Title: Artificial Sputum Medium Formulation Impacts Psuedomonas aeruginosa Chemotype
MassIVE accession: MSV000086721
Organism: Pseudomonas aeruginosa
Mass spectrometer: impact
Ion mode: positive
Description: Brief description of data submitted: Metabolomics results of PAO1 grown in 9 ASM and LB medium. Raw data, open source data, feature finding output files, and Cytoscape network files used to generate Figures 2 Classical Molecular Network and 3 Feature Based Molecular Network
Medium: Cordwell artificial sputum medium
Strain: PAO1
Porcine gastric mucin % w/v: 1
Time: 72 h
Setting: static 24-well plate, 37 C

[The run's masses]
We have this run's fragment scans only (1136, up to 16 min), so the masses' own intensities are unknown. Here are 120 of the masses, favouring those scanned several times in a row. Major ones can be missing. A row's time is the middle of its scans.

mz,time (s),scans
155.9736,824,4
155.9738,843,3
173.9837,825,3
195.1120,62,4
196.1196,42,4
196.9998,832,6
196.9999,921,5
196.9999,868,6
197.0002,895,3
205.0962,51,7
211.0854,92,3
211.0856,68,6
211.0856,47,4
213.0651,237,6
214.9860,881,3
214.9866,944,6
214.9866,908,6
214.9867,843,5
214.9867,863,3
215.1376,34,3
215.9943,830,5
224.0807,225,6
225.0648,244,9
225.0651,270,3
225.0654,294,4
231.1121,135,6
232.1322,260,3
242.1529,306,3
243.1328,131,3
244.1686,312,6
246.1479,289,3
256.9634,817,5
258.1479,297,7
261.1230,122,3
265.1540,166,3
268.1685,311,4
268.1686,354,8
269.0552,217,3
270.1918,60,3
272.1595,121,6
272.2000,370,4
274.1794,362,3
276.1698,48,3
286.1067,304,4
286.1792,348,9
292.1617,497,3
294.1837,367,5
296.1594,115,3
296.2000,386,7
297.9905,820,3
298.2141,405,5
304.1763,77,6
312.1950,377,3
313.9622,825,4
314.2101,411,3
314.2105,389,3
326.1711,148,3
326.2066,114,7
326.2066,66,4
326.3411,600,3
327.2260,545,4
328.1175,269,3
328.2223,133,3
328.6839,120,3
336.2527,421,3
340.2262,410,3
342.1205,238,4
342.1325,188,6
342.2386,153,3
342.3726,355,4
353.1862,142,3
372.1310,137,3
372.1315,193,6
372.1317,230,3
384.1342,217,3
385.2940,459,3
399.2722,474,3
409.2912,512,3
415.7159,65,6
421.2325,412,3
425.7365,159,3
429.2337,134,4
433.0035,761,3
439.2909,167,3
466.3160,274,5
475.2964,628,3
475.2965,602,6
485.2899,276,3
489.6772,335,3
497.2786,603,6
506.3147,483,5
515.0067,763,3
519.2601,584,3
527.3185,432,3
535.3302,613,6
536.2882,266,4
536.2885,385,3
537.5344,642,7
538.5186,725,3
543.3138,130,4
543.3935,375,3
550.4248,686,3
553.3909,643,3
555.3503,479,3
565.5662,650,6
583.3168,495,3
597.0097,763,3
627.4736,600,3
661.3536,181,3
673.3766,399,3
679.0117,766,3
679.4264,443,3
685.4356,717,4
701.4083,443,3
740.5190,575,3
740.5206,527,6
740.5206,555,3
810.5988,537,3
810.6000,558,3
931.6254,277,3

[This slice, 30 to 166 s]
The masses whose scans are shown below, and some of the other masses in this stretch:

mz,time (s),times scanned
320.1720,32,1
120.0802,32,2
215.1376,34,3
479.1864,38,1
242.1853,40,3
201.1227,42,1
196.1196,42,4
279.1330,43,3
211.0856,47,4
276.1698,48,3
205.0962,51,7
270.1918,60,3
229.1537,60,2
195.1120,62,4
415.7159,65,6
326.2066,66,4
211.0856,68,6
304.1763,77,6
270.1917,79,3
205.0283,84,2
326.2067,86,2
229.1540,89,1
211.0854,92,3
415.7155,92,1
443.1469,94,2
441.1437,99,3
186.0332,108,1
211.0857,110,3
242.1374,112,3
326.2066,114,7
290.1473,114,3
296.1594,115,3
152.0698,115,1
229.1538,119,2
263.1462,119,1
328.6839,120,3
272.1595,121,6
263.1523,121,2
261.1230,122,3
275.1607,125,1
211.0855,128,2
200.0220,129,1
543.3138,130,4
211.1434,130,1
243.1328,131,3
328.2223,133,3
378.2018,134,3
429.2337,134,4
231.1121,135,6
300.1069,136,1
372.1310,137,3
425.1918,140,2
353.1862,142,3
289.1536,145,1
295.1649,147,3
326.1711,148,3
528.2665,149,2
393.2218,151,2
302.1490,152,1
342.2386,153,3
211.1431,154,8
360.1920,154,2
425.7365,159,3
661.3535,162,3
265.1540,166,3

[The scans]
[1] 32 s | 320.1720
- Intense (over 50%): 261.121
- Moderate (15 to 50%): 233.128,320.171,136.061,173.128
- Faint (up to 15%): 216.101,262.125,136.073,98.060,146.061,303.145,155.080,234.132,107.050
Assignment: Tentatively N=C(N)NCCCC1NC(=O)C(Cc2ccc(O)cc2)NC1=O or a related isomer (C15H21N5O3, [M+H]+).
Fragment ions:
- 98.060 C5H8NO+
- 107.050 C7H7O+
- 136.061 C5H6N5+ (C10H16O3 lost)
- 146.061 C9H8NO+ (C6H14N4O2 lost)
- 173.128 C8H17N2O2+ (C7H5N3O lost)
- 216.101 C13H14NO2+ (C2H8N4O lost)
- 233.128 C13H17N2O2+ (C2H5N3O lost)
- 303.145 C15H19N4O3+ (NH3 lost)
- 320.171 precursor

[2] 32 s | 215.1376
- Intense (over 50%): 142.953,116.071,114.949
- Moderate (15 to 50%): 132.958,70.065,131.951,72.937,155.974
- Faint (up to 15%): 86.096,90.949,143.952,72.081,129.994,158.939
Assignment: Tentative composition C10H19N2O3+. Much of the strong signal is not assigned to this ion.

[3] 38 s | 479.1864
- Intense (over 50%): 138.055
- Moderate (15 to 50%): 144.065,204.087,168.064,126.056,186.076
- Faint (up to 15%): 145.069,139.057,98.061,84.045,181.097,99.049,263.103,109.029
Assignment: [M+H-H2O]+ of C19H32N2O13; probably (NAG)(NAM)-None, CC(=O)NC1C(OC2C(CO)OC(O)C(NC(C)=O)C2OC(C)C(=O)O)OC(CO)C(O)C1O or a near isomer.
Fragment ions:
- 84.045 C4H6NO+
- 98.061 C5H8NO+
- 126.056 C6H8NO2+
- 138.055 C7H8NO2+
- 144.065 C6H10NO3+
- 168.064 C8H10NO3+
- 186.076 C8H12NO4+
- 204.087 C8H14NO5+
Possible structures (probability):
- (NAG)(NAM)-None, CC(=O)NC1C(OC2C(CO)OC(O)C(NC(C)=O)C2OC(C)C(=O)O)OC(CO)C(O)C1O as [M+H-H2O]+, p=0.47
- (NAG)(anNAM)-None, CC(=O)NC1C(OC2C3COC(O3)C(NC(C)=O)C2OC(C)C(=O)O)OC(CO)C(O)C1O as [M+H]+, p=0.07
- beta-MurNAc-(1->4)-GlcpNAc, CC(=O)NC1C(O)OC(CO)C(OC2OC(CO)C(O)C(OC(C)C(=O)O)C2NC(C)=O)C1O as [M+H-H2O]+, p=0.07
- CC(=O)NC1C(OC(=O)C(C)OC2C(O)C(CO)OC(O)C2NC(C)=O)OC(CO)C(O)C1O as [M+H-H2O]+, p=0.03
- not listed, p=0.36

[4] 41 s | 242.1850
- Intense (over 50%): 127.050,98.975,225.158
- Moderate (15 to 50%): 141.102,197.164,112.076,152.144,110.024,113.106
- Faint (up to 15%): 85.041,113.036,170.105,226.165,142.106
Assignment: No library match. No formula scored well. Neutral losses: NH3 to 225.158, CH3NO to 197.164. Small ions: 152.144 C10H18N+, 113.106 C6H13N2+, 112.076 C6H10NO+.

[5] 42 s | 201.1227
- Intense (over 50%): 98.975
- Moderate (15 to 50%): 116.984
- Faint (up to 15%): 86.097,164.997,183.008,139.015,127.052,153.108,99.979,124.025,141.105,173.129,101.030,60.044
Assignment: Tentative composition C9H17N2O3+. This ion alone may not settle the call. Much of the strong signal is not assigned to this ion.

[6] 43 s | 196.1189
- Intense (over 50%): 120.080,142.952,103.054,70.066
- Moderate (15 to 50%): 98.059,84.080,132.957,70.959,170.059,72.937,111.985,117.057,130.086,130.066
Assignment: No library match. No formula scored well.

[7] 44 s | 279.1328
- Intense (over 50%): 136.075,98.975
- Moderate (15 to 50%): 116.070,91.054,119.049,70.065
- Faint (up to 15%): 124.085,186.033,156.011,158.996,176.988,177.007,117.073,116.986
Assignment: Tentatively tyrosyl-proline, NC(Cc1ccc(O)cc1)C(=O)N1CCCC1C(=O)O or a related isomer (C14H18N2O4, [M+H]+).
Fragment ions:
- 70.065 C4H8N+
- 91.054 C7H7+ (C7H12N2O4 lost)
- 116.070 C5H10NO2+ (C9H9NO2 lost)
- 119.049 C8H7O+ (C6H12N2O3 lost)
- 136.075 C8H10NO+ (C6H9NO3 lost)

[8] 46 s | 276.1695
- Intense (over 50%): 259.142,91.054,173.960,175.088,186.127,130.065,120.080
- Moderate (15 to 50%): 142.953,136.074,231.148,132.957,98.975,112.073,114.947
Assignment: Ion C15H22N3O2+, likely [M+H]+ of C15H21N3O2; structure open.
Fragment ions:
- 91.054 C7H7+ (C8H15N3O2 lost)
- 120.080 C8H10N+ (C7H12N2O2 lost)
- 130.065 C9H8N+ (C6H14N2O2 lost)
- 136.074 C8H10NO+ (C7H12N2O lost)
- 175.088 C10H11N2O+ (C5H11NO lost)
- 186.127 C13H16N+ (C2H6N2O2 lost)
- 231.148 C14H19N2O+ (CH3NO lost)
- 259.142 C15H19N2O2+ (NH3 lost)
Possible structures for C15H21N3O2 [M+H]+ (probability):
- 3-(4-aminobutyl)-6-benzylpiperazine-2,5-dione, NCCCCC1NC(=O)C(Cc2ccccc2)NC1=O, p=0.26
- CC(C)(N)CC1NC(=O)C(Cc2ccccc2)NC1=O (in silico), p=0.03
- not listed, p=0.71

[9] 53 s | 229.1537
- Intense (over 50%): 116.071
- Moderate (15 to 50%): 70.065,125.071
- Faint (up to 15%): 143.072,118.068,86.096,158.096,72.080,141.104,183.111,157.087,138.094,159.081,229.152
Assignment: Ion C11H21N2O3+, likely [M+H]+ of C11H20N2O3; structure open.
Fragment ions:
- 70.065 C4H8N+ (C7H13NO3 lost)
- 72.080 C4H10N+ (C7H11NO3 lost)
- 86.096 C5H12N+ (C6H9NO3 lost)
- 116.071 C5H10NO2+ (C6H11NO lost)
- 125.071 C6H9N2O+ (C5H12O2 lost)
- 158.096 C11H12N+
- 229.152 precursor
Possible structures for C11H20N2O3 [M+H]+ (probability):
- H-Ile-Pro-OH, CCC(C)C(N)C(=O)N1CCCC1C(=O)O, p=0.07
- Leucylproline, CC(C)CC(N)C(=O)N1CCCC1C(=O)O, p=0.06
- not listed, p=0.87

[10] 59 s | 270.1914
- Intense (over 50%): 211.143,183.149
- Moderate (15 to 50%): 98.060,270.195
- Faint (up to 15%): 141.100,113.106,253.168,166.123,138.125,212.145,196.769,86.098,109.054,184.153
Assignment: Tentatively cyclo(L-Leu-Arg), CC(C)CC1NC(=O)C(CCCNC(=N)N)NC1=O or a related isomer (C12H23N5O2, [M+H]+).
Fragment ions:
- 86.098 C5H12N+ (C7H12N4O2 lost)
- 98.060 C5H8NO+ (C7H16N4O lost)
- 113.106 C6H13N2+ (C6H11N3O2 lost)
- 166.123 C10H16NO+ (C2H8N4O lost)
- 183.149 C10H19N2O+ (C2H5N3O lost)
- 211.143 C11H19N2O2+ (CH5N3 lost)
- 270.195 precursor

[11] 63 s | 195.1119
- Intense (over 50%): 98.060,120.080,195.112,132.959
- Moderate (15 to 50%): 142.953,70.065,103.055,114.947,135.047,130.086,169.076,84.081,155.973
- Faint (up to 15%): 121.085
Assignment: Tentative composition C10H15N2O2+.
Fragment ions:
- 70.065 C4H8N+ (C6H7NO2 lost)
- 84.081 C5H10N+ (C5H5NO2 lost)
- 98.060 C5H8NO+ (C5H7NO lost)
- 103.055 C8H7+ (C2H8N2O2 lost)
- 120.080 C8H10N+ (C2H5NO2 lost)
- 130.086 C6H12NO2+ (C4H3N lost)
- 195.112 precursor

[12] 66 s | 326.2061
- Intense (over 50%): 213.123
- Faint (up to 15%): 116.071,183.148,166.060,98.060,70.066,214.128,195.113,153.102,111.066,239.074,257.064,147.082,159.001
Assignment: Ion C16H28N3O4+, likely [M+H]+ of C16H27N3O4; structure open.
Fragment ions:
- 70.066 C4H8N+
- 98.060 C5H8NO+
- 116.071 C5H10NO2+
- 153.102 C8H13N2O+ (C8H15NO3 lost)
- 166.060 C7H8N3O2+ (C9H20O2 lost)
- 183.148 C10H19N2O+ (C6H9NO3 lost)
- 195.113 C10H15N2O2+ (C6H13NO2 lost)
- 213.123 C10H17N2O3+ (C6H11NO lost)
Possible structures for C16H27N3O4 [M+H]+ (probability):
- Ile-Pro-Pro, CCC(C)C(N)C(=O)N1CCCC1C(=O)N1CCCC1C(=O)O, p=0.35
- Leu-Pro-Pro, CC(C)CC(N)C(=O)N1CCCC1C(=O)N1CCCC1C(=O)O, p=0.32
- not listed, p=0.33

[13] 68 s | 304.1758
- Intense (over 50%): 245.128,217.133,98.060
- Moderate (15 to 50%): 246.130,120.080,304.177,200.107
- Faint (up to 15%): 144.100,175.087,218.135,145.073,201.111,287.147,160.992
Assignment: [M+H]+ of C15H21N5O2; probably N=C(N)NCCCC1NC(=O)C(Cc2ccccc2)NC1=O or a near isomer.
Fragment ions:
- 98.060 C5H8NO+
- 120.080 C8H10N+ (C7H12N4O2 lost)
- 175.087 C10H11N2O+ (C5H11N3O lost)
- 200.107 C13H14NO+ (C2H8N4O lost)
- 217.133 C13H17N2O+ (C2H5N3O lost)
- 245.128 C14H17N2O2+ (CH5N3 lost)
- 287.147 C15H19N4O2+ (NH3 lost)
- 304.177 precursor

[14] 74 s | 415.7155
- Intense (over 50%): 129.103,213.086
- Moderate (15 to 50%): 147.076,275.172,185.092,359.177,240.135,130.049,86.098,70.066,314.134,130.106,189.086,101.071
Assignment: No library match. No formula scored well. Small ions: 129.103 C6H13N2O+, 101.071 C4H9N2O+, 86.098 C5H12N+, 70.066 C4H8N+. Often a marker: 86.098 (leucine or isoleucine immonium), 70.066 (proline immonium); isomers are possible.

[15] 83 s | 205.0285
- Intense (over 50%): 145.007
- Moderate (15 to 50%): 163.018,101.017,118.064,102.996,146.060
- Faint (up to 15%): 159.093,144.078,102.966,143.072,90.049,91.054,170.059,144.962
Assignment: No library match. No formula scored well. Neutral losses: C2H2O to 163.018, C2H4O2 to 145.007.

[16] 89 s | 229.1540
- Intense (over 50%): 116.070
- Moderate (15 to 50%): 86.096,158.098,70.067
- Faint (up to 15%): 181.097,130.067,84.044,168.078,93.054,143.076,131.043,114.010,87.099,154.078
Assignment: Ion C11H21N2O3+, likely [M+H]+ of C11H20N2O3; structure open.
Fragment ions:
- 84.044 C4H6NO+ (C7H15NO2 lost)
- 86.096 C5H12N+ (C6H9NO3 lost)
- 93.054 C3H9O3+ (C8H12N2 lost)
- 116.070 C5H10NO2+ (C6H11NO lost)
- 181.097 C9H13N2O2+
Possible structures for C11H20N2O3 [M+H]+ (probability):
- H-Ile-Pro-OH, CCC(C)C(N)C(=O)N1CCCC1C(=O)O, p=0.14
- Leucylproline, CC(C)CC(N)C(=O)N1CCCC1C(=O)O, p=0.09
- not listed, p=0.77

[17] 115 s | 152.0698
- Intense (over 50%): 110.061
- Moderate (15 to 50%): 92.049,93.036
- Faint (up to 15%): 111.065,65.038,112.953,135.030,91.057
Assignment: Ion C8H10NO2+, likely [M+H]+ of C8H9NO2; structure open.
Fragment ions:
- 65.038 C5H5+ (C3H5NO2 lost)
- 92.049 C6H6N+ (C2H4O2 lost)
- 110.061 C6H8NO+ (C2H2O lost)
Possible structures for C8H9NO2 [M+H]+ (probability):
- Acetaminophen, CC(=O)Nc1ccc(O)cc1, p=0.43
- 2-Acetamidophenol, CC(=O)Nc1ccccc1O, p=0.18
- not listed, p=0.39

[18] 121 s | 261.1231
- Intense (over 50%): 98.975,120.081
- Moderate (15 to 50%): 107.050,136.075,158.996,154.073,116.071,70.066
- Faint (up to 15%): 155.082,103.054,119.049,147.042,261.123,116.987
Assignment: [M+H]+ of C14H16N2O3; probably cyclo(tyrosyl-prolyl), O=C1NC(Cc2ccc(O)cc2)C(=O)N2CCCC12 or a near isomer. Likely class: Carboxylic acids and derivatives.
Fragment ions:
- 70.066 C4H8N+ (C10H9NO3 lost)
- 103.054 C8H7+ (C6H10N2O3 lost)
- 107.050 C7H7O+ (C7H10N2O2 lost)
- 116.071 C5H10NO2+ (C9H7NO lost)
- 119.049 C8H7O+ (C6H10N2O2 lost)
- 120.081 C8H10N+ (C6H7NO3 lost)
- 136.075 C8H10NO+ (C6H7NO2 lost)
- 147.042 C9H7O2+ (C5H10N2O lost)
- 155.082 C7H11N2O2+ (C7H6O lost)
- 261.123 precursor

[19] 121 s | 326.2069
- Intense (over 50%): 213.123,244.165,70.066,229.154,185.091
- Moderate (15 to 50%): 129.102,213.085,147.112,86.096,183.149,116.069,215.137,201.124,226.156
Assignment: Ion C16H28N3O4+, likely [M+H]+ of C16H27N3O4; structure open. A better scan would help confirm this.
Fragment ions:
- 70.066 C4H8N+
- 86.096 C5H12N+
- 116.069 C5H10NO2+
- 129.102 C6H13N2O+ (C10H15NO3 lost)
- 147.112 C6H15N2O2+ (C10H13NO2 lost)
- 183.149 C10H19N2O+ (C6H9NO3 lost)
- 185.091 C8H13N2O3+ (C8H15NO lost)
- 201.124 C9H17N2O3+ (C7H11NO lost)
- 213.085 C9H13N2O4+ (C7H15N lost)
- 213.123 C10H17N2O3+ (C6H11NO lost)
- 215.137 C10H19N2O3+ (C6H9NO lost)
- 229.154 C11H21N2O3+ (C5H7NO lost)
- 244.165 C11H22N3O3+ (C5H6O lost)
Possible structures for C16H27N3O4 [M+H]+ (probability):
- Ile-Pro-Pro, CCC(C)C(N)C(=O)N1CCCC1C(=O)N1CCCC1C(=O)O, p=0.27
- Leu-Pro-Pro, CC(C)CC(N)C(=O)N1CCCC1C(=O)N1CCCC1C(=O)O, p=0.22
- Pro-Ile-Pro, CCC(C)C(NC(=O)C1CCCN1)C(=O)N1CCCC1C(=O)O, p=0.03
- not listed, p=0.48

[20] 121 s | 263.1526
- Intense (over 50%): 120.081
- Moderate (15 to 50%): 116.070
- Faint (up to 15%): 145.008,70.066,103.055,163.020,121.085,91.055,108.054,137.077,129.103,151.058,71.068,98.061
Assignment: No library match. No formula scored well. Small ions: 120.081 C8H10N+, 116.070 C5H10NO2+, 103.055 C8H7+, 70.066 C4H8N+. Often a marker: 120.081 (phenylalanine immonium); isomers are possible.

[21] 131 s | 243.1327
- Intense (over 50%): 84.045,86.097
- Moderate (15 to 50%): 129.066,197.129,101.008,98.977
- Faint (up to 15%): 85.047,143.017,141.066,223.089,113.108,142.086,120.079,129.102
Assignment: The ion is C11H19N2O4+. Likely class: Carboxylic acids and derivatives.
Fragment ions:
- 84.045 C4H6NO+ (C7H13NO3 lost)
- 86.097 C5H12N+ (C6H7NO4 lost)
- 113.108 C6H13N2+ (C5H6O4 lost)
- 129.066 C5H9N2O2+ (C6H10O2 lost)
- 129.102 C6H13N2O+ (C5H6O3 lost)
- 141.066 C6H9N2O2+ (C5H10O2 lost)
- 142.086 C7H12NO2+ (C4H7NO2 lost)
- 197.129 C10H17N2O2+ (CH2O2 lost)
Possible structures for C11H18N2O4 [M+H]+ (probability):
- Pyroglutamylleucine, CC(C)CC(NC(=O)C1CCC(=O)N1)C(=O)O, p=0.14
- PyroglutamylIsoleucine, CCC(C)C(NC(=O)C1CCC(=O)N1)C(=O)O, p=0.04
- not listed, p=0.82

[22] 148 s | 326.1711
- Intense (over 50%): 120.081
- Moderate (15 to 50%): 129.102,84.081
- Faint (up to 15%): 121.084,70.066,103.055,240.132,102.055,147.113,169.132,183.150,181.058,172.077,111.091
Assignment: Tentative composition C15H24N3O5+. This spectrum alone may not be enough to confirm it.
Fragment ions:
- 70.066 C4H8N+
- 84.081 C5H10N+
- 102.055 C4H8NO2+
- 103.055 C8H7+
- 120.081 C8H10N+
- 129.102 C6H13N2O+ (C9H11NO4 lost)
- 147.113 C6H15N2O2+ (C9H9NO3 lost)
- 169.132 C9H17N2O+ (C6H7NO4 lost)
- 183.150 C10H19N2O+ (C5H5NO4 lost)
- 240.132 C11H18N3O3+ (C4H6O2 lost)

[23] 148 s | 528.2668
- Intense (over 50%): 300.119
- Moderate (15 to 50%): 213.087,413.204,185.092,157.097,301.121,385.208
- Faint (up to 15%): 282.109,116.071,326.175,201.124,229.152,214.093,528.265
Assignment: Ion C23H38N5O9+, likely [M+H]+ of C23H37N5O9; structure open.
Fragment ions:
- 116.071 C5H10NO2+
- 157.097 C7H13N2O2+
- 185.092 C8H13N2O3+
- 201.124 C9H17N2O3+
- 213.087 C9H13N2O4+
- 282.109 C12H16N3O5+
- 300.119 C12H18N3O6+
- 326.175 C20H24NO3+
- 528.265 precursor

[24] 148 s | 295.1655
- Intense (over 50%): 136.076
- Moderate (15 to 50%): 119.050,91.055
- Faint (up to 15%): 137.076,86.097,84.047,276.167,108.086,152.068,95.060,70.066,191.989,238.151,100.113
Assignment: [M+H]+ of C15H22N2O4; probably H-Tyr-Leu-OH, CC(C)CC(NC(=O)C(N)Cc1ccc(O)cc1)C(=O)O or a near isomer.
Fragment ions:
- 86.097 C5H12N+
- 91.055 C7H7+
- 119.050 C8H7O+ (C7H16N2O3 lost)
- 136.076 C8H10NO+ (C7H13NO3 lost)
Possible structures for C15H22N2O4 [M+H]+ (probability):
- H-Tyr-Leu-OH, CC(C)CC(NC(=O)C(N)Cc1ccc(O)cc1)C(=O)O, p=0.38
- H-Tyr-Ile-OH, CCC(C)C(NC(=O)C(N)Cc1ccc(O)cc1)C(=O)O, p=0.09
- not listed, p=0.53

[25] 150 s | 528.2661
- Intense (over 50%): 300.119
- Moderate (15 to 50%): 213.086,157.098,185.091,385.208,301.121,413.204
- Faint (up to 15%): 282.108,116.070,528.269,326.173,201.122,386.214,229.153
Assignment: Ion C23H38N5O9+, likely [M+H]+ of C23H37N5O9; structure open.
Fragment ions:
- 116.070 C5H10NO2+
- 157.098 C7H13N2O2+
- 185.091 C8H13N2O3+
- 201.122 C9H17N2O3+
- 213.086 C9H13N2O4+
- 282.108 C12H16N3O5+
- 300.119 C12H18N3O6+
- 528.269 precursor

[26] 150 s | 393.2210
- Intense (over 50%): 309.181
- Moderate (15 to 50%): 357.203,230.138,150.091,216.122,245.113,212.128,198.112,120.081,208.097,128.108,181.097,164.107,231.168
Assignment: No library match. Ranked ion formulas (unconfirmed): C17H33N2O8+ 0.51. If right, neutral C17H32N2O8, [M+H]+. Assuming C17H33N2O8+: peaks explained: 357.203 C17H29N2O6+, 309.181 C16H25N2O4+, 245.113 C10H17N2O5+, 231.168 C11H23N2O3+, 230.138 C11H20NO4+, 216.122 C10H18NO4+, 212.128 C11H18NO3+, 208.097 C11H14NO3+, 198.112 C10H16NO3+, 181.097 C9H13N2O2+, 164.107 C10H14NO+, 150.091 C9H12NO+, 128.108 C7H14NO+, 120.081 C8H10N+. Neutral losses: 2 H2O to 357.203, C6H10O5 to 231.168.

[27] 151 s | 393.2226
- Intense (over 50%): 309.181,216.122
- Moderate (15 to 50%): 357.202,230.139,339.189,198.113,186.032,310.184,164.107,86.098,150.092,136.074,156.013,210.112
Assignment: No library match. No formula scored well. Neutral losses: 2 H2O to 357.202, 3 H2O to 339.189. Small ions: 150.092 C9H12NO+.

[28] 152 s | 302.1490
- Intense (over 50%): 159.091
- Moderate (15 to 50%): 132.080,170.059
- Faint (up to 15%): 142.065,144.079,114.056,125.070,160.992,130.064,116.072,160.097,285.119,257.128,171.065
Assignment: [M+H]+ of C16H19N3O3; probably trp-pro, NC(Cc1c[nH]c2ccccc12)C(=O)N1CCCC1C(=O)O or a near isomer.
Fragment ions:
- 116.072 C5H10NO2+ (C11H10N2O lost)
- 125.070 C6H9N2O+ (C10H11NO2 lost)
- 130.064 C9H8N+ (C7H12N2O3 lost)
- 132.080 C9H10N+ (C7H10N2O3 lost)
- 142.065 C10H8N+ (C6H12N2O3 lost)
- 144.079 C10H10N+ (C6H10N2O3 lost)
- 159.091 C10H11N2+ (C6H9NO3 lost)
- 170.059 C11H8NO+ (C5H12N2O2 lost)

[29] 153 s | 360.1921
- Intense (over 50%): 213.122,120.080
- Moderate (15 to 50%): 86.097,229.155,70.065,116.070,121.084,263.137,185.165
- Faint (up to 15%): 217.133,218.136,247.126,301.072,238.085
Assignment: Tentative composition C19H26N3O4+. A better scan would help confirm this.
Fragment ions:
- 70.065 C4H8N+
- 86.097 C5H12N+
- 116.070 C5H10NO2+
- 120.080 C8H10N+
- 185.165 C10H21N2O+ (C9H5NO3 lost)
- 213.122 C10H17N2O3+ (C9H9NO lost)
- 217.133 C13H17N2O+ (C6H9NO3 lost)
- 218.136 C10H20NO4+ (C9H6N2 lost)
- 229.155 C11H21N2O3+ (C8H5NO lost)
- 263.137 C14H19N2O3+ (C5H7NO lost)
Possible structures for C19H25N3O4 [M+H]+ (probability):
- Phe-Pro-Pro, NC(Cc1ccccc1)C(=O)N1CCCC1C(=O)N1CCCC1C(=O)O, p=0.25
- Pro-Phe-Pro, O=C(NC(Cc1ccccc1)C(=O)N1CCCC1C(=O)O)C1CCCN1, p=0.12
- not listed, p=0.63

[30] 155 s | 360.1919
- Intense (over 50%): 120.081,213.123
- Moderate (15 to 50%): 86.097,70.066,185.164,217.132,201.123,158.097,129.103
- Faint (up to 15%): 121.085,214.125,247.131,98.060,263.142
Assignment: Tentative composition C19H26N3O4+. A better scan would help confirm this.
Fragment ions:
- 70.066 C4H8N+
- 86.097 C5H12N+
- 98.060 C5H8NO+
- 120.081 C8H10N+
- 129.103 C6H13N2O+
- 158.097 C11H12N+
- 185.164 C10H21N2O+ (C9H5NO3 lost)
- 201.123 C9H17N2O3+ (C10H9NO lost)
- 213.123 C10H17N2O3+ (C9H9NO lost)
- 217.132 C13H17N2O+ (C6H9NO3 lost)
Possible structures for C19H25N3O4 [M+H]+ (probability):
- Phe-Pro-Pro, NC(Cc1ccccc1)C(=O)N1CCCC1C(=O)N1CCCC1C(=O)O, p=0.25
- Pro-Phe-Pro, O=C(NC(Cc1ccccc1)C(=O)N1CCCC1C(=O)O)C1CCCN1, p=0.12
- not listed, p=0.63

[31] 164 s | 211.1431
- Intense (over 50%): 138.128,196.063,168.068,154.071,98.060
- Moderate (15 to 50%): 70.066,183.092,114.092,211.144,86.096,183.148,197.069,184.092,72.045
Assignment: Tentatively Cyclo(proline-leucine), CC(C)CC1NC(=O)C2CCCN2C1=O or a related isomer (C11H18N2O2, [M+H]+).

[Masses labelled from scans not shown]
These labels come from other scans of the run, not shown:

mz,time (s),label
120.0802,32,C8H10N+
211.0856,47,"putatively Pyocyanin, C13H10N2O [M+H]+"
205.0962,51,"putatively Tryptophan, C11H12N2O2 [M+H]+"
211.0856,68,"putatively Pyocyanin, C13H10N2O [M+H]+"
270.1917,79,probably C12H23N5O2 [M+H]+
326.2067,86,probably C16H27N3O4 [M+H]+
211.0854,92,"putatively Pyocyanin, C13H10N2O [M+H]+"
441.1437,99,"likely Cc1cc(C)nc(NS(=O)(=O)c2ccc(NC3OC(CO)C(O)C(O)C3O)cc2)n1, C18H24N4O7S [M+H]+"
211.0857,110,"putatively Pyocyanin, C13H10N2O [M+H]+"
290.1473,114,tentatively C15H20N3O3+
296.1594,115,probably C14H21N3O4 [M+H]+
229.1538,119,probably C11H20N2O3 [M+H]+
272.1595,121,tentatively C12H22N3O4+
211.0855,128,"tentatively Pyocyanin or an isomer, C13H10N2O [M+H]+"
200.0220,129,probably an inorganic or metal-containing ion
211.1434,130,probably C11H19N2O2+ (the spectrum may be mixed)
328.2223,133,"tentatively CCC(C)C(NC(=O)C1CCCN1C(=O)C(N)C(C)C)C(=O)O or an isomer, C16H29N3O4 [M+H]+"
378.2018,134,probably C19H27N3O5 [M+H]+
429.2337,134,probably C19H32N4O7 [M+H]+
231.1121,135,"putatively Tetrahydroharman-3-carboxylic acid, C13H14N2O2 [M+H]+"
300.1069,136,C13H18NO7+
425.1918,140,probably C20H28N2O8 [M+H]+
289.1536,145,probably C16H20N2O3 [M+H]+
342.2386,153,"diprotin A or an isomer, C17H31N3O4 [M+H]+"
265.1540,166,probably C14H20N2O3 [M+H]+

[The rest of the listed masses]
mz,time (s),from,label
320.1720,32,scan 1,"tentatively N=C(N)NCCCC1NC(=O)C(Cc2ccc(O)cc2)NC1=O or an isomer, C15H21N5O3 [M+H]+"
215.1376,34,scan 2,tentatively C10H19N2O3+ (the spectrum may be mixed)
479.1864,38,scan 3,"likely (NAG)(NAM)-None or an isomer, C19H32N2O13 [M+H-H2O]+"
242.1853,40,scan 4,unassigned
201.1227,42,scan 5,tentatively C9H17N2O3+ (the spectrum may be mixed)
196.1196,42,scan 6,unassigned
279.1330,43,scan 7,"tentatively tyrosyl-proline or an isomer, C14H18N2O4 [M+H]+"
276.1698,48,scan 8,probably C15H21N3O2 [M+H]+
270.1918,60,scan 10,"tentatively cyclo(L-Leu-Arg) or an isomer, C12H23N5O2 [M+H]+"
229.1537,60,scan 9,probably C11H20N2O3 [M+H]+
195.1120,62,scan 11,tentatively C10H15N2O2+
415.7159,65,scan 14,unassigned
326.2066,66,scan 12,probably C16H27N3O4 [M+H]+
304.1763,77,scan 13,"likely N=C(N)NCCCC1NC(=O)C(Cc2ccccc2)NC1=O or an isomer, C15H21N5O2 [M+H]+"
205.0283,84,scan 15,unassigned
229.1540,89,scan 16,probably C11H20N2O3 [M+H]+
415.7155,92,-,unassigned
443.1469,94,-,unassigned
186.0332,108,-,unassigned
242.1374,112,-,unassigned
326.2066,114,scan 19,probably C16H27N3O4 [M+H]+
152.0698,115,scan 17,probably C8H9NO2 [M+H]+
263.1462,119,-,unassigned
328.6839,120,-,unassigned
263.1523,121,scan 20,unassigned
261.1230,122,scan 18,"likely cyclo(tyrosyl-prolyl) or an isomer, C14H16N2O3 [M+H]+"
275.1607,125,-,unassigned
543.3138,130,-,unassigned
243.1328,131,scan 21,C11H19N2O4+
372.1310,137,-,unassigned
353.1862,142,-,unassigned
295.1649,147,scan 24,"likely H-Tyr-Leu-OH or an isomer, C15H22N2O4 [M+H]+"
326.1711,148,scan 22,tentatively C15H24N3O5+
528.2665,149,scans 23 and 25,probably C23H37N5O9 [M+H]+
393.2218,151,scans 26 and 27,unassigned
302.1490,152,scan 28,"likely trp-pro or an isomer, C16H19N3O3 [M+H]+"
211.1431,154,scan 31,"tentatively Cyclo(proline-leucine) or an isomer, C11H18N2O2 [M+H]+"
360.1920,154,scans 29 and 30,tentatively C19H26N3O4+
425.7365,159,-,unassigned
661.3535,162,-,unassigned